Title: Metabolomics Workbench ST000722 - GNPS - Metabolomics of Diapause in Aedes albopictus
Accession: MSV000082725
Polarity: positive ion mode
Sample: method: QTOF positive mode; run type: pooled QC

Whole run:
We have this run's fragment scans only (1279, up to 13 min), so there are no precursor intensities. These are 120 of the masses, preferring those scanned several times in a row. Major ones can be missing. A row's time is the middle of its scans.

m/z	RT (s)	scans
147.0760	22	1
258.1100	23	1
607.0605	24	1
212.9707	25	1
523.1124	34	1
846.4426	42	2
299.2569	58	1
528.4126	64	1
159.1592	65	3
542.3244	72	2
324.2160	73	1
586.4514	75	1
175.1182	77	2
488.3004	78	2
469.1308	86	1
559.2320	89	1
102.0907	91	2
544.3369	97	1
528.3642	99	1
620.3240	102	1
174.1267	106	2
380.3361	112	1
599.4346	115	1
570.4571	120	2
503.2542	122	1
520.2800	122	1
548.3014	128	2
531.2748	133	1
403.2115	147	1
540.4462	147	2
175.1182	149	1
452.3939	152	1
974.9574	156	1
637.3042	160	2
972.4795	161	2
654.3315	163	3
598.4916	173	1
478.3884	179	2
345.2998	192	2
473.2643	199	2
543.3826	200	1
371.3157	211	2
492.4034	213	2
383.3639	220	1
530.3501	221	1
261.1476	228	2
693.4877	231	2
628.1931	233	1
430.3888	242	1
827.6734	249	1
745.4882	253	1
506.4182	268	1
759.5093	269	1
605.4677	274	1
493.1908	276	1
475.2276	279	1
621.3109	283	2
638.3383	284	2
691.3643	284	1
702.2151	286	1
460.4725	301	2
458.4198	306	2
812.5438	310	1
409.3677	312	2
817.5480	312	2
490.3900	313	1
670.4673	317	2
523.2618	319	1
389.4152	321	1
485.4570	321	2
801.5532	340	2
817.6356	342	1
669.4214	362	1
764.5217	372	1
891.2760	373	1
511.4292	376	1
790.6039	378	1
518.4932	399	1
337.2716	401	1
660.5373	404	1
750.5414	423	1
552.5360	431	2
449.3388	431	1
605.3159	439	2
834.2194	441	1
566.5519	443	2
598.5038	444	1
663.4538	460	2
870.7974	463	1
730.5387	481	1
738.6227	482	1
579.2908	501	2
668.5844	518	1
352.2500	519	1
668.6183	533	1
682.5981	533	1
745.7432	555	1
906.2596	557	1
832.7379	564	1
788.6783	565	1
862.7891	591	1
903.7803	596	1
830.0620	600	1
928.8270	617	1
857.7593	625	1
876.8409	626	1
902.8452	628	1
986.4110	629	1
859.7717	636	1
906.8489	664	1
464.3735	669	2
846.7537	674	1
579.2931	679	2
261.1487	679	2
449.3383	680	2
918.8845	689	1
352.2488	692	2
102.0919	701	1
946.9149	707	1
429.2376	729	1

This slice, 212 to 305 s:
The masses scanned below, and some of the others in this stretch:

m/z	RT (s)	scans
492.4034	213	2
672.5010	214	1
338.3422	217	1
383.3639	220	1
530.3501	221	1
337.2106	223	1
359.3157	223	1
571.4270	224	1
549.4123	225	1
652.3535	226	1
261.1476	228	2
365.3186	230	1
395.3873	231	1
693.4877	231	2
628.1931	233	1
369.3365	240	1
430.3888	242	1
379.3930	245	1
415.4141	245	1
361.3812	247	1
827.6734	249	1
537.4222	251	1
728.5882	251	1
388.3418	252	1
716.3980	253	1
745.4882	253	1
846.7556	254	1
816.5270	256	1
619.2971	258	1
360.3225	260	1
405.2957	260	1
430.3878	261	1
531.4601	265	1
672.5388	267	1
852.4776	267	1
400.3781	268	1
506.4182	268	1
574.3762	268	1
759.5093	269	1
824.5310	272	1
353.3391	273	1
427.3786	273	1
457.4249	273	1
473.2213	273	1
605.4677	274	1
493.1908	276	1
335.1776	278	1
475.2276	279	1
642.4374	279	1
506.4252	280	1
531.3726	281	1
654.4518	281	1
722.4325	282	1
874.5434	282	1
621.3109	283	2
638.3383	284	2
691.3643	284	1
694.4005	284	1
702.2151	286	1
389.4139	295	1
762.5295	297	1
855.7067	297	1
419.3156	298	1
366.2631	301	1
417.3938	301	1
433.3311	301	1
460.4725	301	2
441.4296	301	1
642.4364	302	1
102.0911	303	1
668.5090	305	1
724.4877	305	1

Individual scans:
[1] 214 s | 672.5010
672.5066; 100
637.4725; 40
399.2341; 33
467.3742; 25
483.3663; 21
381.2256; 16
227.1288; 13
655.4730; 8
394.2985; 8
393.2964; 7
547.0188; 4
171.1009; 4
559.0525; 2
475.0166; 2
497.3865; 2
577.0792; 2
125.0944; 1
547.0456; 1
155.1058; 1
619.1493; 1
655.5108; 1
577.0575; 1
Composition C37H70NO9+; not identified further. Likely class: Glycerolipids.
Peaks: 171.1009 C9H15O3+; 227.1288 C12H19O4+; 393.2964 C24H41O4+; 399.2341 C21H35O7+; 467.3742 C28H51O5+; 483.3663 C28H51O6+; 655.4730 C37H67O9+ (NH3 lost); 672.5066 C37H70NO9+ precursor

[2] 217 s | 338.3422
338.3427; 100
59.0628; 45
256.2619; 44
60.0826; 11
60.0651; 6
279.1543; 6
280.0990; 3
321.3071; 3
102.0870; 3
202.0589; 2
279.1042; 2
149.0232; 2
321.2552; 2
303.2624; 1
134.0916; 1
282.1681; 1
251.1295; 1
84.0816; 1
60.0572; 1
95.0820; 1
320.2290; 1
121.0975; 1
Ion formula probably C22H44NO+. The call may need more than this one scan.

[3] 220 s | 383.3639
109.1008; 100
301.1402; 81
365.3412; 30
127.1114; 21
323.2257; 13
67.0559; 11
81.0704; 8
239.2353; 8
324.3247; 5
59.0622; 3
Fragments with one fitting formula: 109.1008 C8H13+, 81.0704 C6H9+. Formula: undetermined. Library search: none.

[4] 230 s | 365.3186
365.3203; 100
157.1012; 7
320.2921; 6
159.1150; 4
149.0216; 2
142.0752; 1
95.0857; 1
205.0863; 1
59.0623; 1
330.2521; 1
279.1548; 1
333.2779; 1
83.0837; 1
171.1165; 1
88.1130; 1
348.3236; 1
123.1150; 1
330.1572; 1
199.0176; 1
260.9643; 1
Fragments with one fitting formula: 171.1165 C13H15+, 157.1012 C12H13+, 95.0857 C7H11+, 88.1130 C5H14N+. Formula: undetermined. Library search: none.

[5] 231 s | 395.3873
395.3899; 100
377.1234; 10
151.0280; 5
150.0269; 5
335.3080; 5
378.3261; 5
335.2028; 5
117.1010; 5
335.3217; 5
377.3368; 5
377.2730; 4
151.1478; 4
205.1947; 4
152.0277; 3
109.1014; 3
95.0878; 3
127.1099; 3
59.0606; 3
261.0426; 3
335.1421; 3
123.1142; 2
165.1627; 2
Ion formula probably C26H51O2+. This scan alone may not settle the call.

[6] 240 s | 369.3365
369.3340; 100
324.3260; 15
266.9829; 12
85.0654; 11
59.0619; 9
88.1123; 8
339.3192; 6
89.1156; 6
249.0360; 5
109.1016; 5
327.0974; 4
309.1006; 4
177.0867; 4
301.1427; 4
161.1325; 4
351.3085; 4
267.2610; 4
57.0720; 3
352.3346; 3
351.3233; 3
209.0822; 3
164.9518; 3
Losses from the precursor: H2O to 351.3233. Fragments with one fitting formula: 161.1325 C12H17+, 109.1016 C8H13+, 88.1123 C5H14N+, 85.0654 C5H9O+. Formula: undetermined. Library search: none.

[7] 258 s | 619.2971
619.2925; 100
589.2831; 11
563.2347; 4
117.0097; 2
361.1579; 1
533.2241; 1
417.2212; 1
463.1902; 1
Losses from the precursor: CH2O to 589.2831, C4H8 to 563.2347. Formula: undetermined. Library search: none.

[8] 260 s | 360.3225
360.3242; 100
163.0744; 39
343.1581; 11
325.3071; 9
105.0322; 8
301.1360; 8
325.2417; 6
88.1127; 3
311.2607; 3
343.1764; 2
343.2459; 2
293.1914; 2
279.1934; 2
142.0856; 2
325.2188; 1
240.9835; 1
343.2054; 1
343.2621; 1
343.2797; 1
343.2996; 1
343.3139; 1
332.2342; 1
Fragments with one fitting formula: 88.1127 C5H14N+. Formula candidates: C19H42N3O3+ 0.41. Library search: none.

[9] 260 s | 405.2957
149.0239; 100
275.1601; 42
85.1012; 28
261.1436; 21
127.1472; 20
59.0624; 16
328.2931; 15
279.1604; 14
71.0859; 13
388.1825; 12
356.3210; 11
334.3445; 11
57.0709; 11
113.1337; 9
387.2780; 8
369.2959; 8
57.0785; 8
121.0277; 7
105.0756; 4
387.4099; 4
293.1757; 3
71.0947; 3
Fragments with one fitting formula: 127.1472 C9H19+, 85.1012 C6H13+, 71.0859 C5H11+, 57.0709 C4H9+. Formula: undetermined. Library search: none.

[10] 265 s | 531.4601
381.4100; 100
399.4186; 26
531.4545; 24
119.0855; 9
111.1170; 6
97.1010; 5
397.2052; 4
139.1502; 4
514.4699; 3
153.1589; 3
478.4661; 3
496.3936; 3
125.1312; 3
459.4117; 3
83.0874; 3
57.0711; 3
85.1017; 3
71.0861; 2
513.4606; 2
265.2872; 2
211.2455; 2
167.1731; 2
Losses from the precursor: C5H8O4 to 399.4186. Formula candidates: C31H63O6+ 0.59. If right, neutral C31H62O6, [M+H]+. Assuming C31H63O6+: fragment formulas: 399.4186 C26H55O2+, 381.4100 C26H53O+, 119.0855 C9H11+, 111.1170 C8H15+, 97.1010 C7H13+. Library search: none.

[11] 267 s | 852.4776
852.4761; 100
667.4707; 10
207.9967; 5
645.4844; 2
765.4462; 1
Likely formula C46H72NO10P ([M+Na]+, ion C46H72NNaO10P+). Likely class: Glycerophospholipids.
Peaks: 207.9967 C3H8NNaO6P+; 852.4761 C46H72NNaO10P+ precursor

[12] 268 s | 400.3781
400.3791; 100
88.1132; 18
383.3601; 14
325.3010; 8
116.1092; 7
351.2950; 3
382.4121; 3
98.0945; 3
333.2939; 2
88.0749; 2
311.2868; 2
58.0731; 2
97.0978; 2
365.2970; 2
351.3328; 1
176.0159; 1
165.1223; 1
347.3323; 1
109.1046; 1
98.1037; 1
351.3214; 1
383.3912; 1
Composition C24H50NO3+; not identified further. This scan alone may not settle the call.

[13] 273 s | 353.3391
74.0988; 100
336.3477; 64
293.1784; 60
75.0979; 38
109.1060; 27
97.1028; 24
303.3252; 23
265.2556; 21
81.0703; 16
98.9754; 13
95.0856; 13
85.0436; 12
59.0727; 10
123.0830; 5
Fragments with one fitting formula: 95.0856 C7H11+, 81.0703 C6H9+. Formula: undetermined. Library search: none.

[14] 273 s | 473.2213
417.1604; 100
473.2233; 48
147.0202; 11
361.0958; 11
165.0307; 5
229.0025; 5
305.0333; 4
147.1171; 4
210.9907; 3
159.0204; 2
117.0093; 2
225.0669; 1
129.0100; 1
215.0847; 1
Losses from the precursor: C4H8 to 417.1604. Formula candidates: C23H39O6P2+ 0.23. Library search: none.

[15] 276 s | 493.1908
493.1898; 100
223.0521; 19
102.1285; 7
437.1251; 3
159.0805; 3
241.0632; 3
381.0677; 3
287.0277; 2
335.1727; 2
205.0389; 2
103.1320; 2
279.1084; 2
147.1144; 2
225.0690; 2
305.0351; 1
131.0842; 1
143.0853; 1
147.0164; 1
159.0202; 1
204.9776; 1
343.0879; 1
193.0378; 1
Likely formula C25H34O6P2 ([M+H]+, ion C25H35O6P2+). Likely class: Benzene and substituted derivatives.
Peaks: 131.0842 C10H11+; 143.0853 C11H11+; 159.0202 C6H8O3P+; 159.0805 C11H11O+; 193.0378 C3H15O5P2+; 205.0389 C4H15O5P2+; 305.0351 C11H15O6P2+; 437.1251 C21H27O6P2+ (C4H8 lost); 493.1898 C25H35O6P2+ precursor
Chance of each structure for C25H34O6P2 [M+H]+: CC(C)(C)c1ccccc1OP1OCC2(CO1)COP(Oc1ccccc1C(C)(C)C)OC2 (0.23); CC(C)(C)c1ccc(OP2OCC3(COP(Oc4ccccc4)OC3)CO2)c(C(C)(C)C)c1 (in silico) (0.13); not listed (0.64)

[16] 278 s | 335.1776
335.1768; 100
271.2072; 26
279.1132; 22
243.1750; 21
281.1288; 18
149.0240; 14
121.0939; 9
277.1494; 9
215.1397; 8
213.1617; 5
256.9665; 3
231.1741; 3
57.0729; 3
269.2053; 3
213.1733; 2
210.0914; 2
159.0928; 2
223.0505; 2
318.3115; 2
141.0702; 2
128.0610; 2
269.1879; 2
Losses from the precursor: C4H8 to 279.1132. Fragments with one fitting formula: 141.0702 C11H9+. Formula candidates: C19H28O3P+ 0.11; C20H28ClO2+ 0.09. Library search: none.

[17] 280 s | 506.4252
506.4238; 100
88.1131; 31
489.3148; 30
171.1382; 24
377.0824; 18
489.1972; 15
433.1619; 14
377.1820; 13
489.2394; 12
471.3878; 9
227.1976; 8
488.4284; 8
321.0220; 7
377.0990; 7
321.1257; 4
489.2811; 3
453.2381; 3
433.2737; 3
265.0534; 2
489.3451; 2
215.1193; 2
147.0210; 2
Losses from the precursor: H2O + NH3 to 471.3878. Fragments with one fitting formula: 88.1131 C5H14N+. Formula: undetermined. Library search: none.

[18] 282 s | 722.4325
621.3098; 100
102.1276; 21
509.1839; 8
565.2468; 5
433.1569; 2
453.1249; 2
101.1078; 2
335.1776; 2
Fragments with one fitting formula: 102.1276 C6H16N+. Formula candidates: C35H64NO14+ 0.26. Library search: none.

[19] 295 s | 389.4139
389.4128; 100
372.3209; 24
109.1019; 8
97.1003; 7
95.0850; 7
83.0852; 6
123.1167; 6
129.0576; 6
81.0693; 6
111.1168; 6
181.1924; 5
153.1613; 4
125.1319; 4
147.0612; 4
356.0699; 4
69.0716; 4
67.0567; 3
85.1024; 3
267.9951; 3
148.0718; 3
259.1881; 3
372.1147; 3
Fragments with one fitting formula: 125.1319 C9H17+, 123.1167 C9H15+, 111.1168 C8H15+, 109.1019 C8H13+, 97.1003 C7H13+, 95.0850 C7H11+, 83.0852 C6H11+, 81.0693 C6H9+. Formula: undetermined. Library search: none.

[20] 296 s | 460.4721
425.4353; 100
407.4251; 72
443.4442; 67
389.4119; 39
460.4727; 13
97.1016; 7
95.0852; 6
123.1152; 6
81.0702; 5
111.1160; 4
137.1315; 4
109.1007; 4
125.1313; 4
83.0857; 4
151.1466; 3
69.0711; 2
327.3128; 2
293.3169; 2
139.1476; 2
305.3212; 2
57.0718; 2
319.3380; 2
Likely formula C28H58O3 ([M+NH4]+, ion C28H62NO3+). Likely class: Fatty Acyls.
Peaks: 81.0702 C6H9+; 95.0852 C7H11+; 97.1016 C7H13+; 109.1007 C8H13+; 111.1160 C8H15+; 137.1315 C10H17+; 389.4119 C28H53+; 407.4251 C28H55O+ (2 H2O + NH3 lost); 425.4353 C28H57O2+ (H2O + NH3 lost); 443.4442 C28H59O3+ (NH3 lost); 460.4727 C28H62NO3+ precursor
Chance of each structure for C28H58O3 [M+NH4]+: OCCCCCCCCCCCCCCCCCCCCCCCCCCC(O)CO (in silico) (0.09); octacosane-1,3,27-triol, CC(O)CCCCCCCCCCCCCCCCCCCCCCCC(O)CCO (0.09); not listed (0.82)

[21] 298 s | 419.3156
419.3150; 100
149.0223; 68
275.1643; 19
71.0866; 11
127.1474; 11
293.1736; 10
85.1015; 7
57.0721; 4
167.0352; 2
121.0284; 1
[M+H]+ of C26H42O4; probably Diisononyl phthalate, CC(C)CCCCCCOC(=O)c1ccccc1C(=O)OCCCCCCC(C)C or a near isomer. Likely class: Benzene and substituted derivatives.
Peaks: 71.0866 C5H11+; 85.1015 C6H13+; 127.1474 C9H19+; 149.0223 C8H5O3+; 275.1643 C17H23O3+; 293.1736 C17H25O4+; 419.3150 C26H43O4+ precursor

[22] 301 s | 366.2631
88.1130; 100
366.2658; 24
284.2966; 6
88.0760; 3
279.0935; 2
Ion formula probably C21H36NO4+. This scan alone may not settle the call.
Peaks: 88.1130 C5H14N+; 366.2658 C21H36NO4+ precursor

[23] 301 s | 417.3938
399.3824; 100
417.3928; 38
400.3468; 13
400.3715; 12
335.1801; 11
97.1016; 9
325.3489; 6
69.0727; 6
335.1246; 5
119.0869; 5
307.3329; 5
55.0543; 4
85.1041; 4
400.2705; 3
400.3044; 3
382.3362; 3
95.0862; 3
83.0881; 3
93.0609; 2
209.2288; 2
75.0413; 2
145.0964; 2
Likely formula C25H52O4 ([M+H]+, ion C25H53O4+).
Peaks: 55.0543 C4H7+; 97.1016 C7H13+; 399.3824 C25H51O3+ (H2O lost); 417.3928 C25H53O4+ precursor
Chance of each structure for C25H52O4 [M+H]+: CC(C)CCCCCCCC(O)(CCCCCCCC(C)C)C(CO)(CO)CO (0.23); 3-decyl-2,2-bis(hydroxymethyl)tridecane-1,3-diol, CCCCCCCCCCC(O)(CCCCCCCCCC)C(CO)(CO)CO (0.05); 2,2-bis(hydroxymethyl)tricosane-1,3-diol, CCCCCCCCCCCCCCCCCCCCC(O)C(CO)(CO)CO (0.04); not listed (0.68)

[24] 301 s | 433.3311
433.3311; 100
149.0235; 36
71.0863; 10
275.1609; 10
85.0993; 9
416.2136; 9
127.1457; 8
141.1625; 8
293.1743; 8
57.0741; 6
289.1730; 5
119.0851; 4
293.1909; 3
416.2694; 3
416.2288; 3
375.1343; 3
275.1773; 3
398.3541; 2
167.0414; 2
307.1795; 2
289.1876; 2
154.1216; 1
Fragments with one fitting formula: 141.1625 C10H21+, 119.0851 C9H11+, 71.0863 C5H11+. Formula candidates: C27H45O4+ 0.25. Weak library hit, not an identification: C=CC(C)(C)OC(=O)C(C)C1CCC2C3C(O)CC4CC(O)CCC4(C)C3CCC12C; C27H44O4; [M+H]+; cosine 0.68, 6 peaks.

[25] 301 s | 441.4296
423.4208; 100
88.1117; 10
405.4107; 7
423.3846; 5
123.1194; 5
Composition C28H57O3+; not identified further.
Peaks: 405.4107 C28H53O+ (2 H2O lost); 423.4208 C28H55O2+ (H2O lost)

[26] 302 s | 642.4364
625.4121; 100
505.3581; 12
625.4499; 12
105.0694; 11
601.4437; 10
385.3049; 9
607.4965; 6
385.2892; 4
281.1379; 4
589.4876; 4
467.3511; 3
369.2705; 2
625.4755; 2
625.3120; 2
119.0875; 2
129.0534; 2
Ion formula probably C38H60NO7+.
Peaks: 105.0694 C8H9+; 281.1379 C15H21O5+; 625.4121 C38H57O7+ (NH3 lost)
Chance of each structure for C38H56O7 [M+NH4]+: CCCCCCCCCCCCCCCC(=O)OCC(O)C1OC(c2ccc(C)cc2)OC2COC(c3ccc(C)cc3)OC21 (in silico) (0.10); not listed (0.90)

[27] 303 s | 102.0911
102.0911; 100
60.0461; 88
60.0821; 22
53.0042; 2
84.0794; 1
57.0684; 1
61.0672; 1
Ion formula probably C5H12NO+.

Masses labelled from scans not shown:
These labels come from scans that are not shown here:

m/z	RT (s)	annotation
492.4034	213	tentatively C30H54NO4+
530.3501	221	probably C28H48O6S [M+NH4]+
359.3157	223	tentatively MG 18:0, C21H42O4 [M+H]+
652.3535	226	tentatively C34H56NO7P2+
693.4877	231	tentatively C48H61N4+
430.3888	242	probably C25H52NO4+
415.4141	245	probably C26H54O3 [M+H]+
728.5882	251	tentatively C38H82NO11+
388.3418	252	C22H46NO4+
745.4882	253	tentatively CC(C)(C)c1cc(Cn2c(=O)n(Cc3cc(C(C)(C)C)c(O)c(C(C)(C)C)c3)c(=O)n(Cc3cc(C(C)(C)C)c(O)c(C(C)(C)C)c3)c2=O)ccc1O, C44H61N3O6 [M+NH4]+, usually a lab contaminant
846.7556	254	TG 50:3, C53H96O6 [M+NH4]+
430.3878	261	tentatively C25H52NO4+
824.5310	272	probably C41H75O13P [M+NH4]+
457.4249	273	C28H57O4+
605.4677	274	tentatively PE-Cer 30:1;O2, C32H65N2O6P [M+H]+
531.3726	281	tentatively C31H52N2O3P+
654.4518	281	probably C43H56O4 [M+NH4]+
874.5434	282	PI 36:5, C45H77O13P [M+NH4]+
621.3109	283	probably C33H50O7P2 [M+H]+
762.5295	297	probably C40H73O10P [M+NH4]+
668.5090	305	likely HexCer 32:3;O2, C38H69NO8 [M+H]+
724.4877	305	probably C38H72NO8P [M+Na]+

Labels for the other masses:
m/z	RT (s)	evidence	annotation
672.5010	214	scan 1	C37H70NO9+
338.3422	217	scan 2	tentatively C22H44NO+
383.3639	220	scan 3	unknown
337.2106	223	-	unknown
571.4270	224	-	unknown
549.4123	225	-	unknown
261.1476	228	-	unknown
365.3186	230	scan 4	unknown
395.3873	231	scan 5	tentatively C26H51O2+
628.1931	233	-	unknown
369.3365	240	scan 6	unknown
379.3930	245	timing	probably [M+H-2H2O]+ of the molecule that gives 415.4141 (C26H54O3)
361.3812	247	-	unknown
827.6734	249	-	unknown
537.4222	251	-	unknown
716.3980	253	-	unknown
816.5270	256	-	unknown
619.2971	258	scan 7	unknown
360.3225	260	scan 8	unknown
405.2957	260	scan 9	unknown
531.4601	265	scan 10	unknown
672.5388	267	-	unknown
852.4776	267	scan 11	probably C46H72NO10P [M+Na]+
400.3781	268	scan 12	probably C24H50NO3+
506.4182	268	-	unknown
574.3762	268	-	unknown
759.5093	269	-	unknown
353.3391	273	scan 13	unknown
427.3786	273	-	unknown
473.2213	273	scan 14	unknown
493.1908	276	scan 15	probably C25H34O6P2 [M+H]+
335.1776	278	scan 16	unknown
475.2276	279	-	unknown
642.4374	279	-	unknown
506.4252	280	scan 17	unknown
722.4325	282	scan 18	unknown
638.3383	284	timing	probably [M+NH4]+ of the molecule that gives 621.3109 (C33H50O7P2)
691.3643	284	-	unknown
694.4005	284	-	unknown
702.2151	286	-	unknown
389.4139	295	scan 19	unknown
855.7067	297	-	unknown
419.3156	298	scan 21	likely Diisononyl phthalate or an isomer, C26H42O4 [M+H]+, usually a lab contaminant
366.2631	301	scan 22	tentatively C21H36NO4+
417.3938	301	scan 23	probably C25H52O4 [M+H]+
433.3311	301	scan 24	unknown
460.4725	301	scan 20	probably C28H58O3 [M+NH4]+
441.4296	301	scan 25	C28H57O3+
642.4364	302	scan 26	tentatively C38H60NO7+
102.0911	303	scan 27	tentatively C5H12NO+

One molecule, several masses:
- At 245 s, 2 masses probably come from one molecule, C26H54O3: 415.4141 [M+H]+ and 379.3930 [M+H-2H2O]+.
- At 283 s, 2 masses probably come from one molecule, C33H50O7P2: 621.3109 [M+H]+ and 638.3383 [M+NH4]+.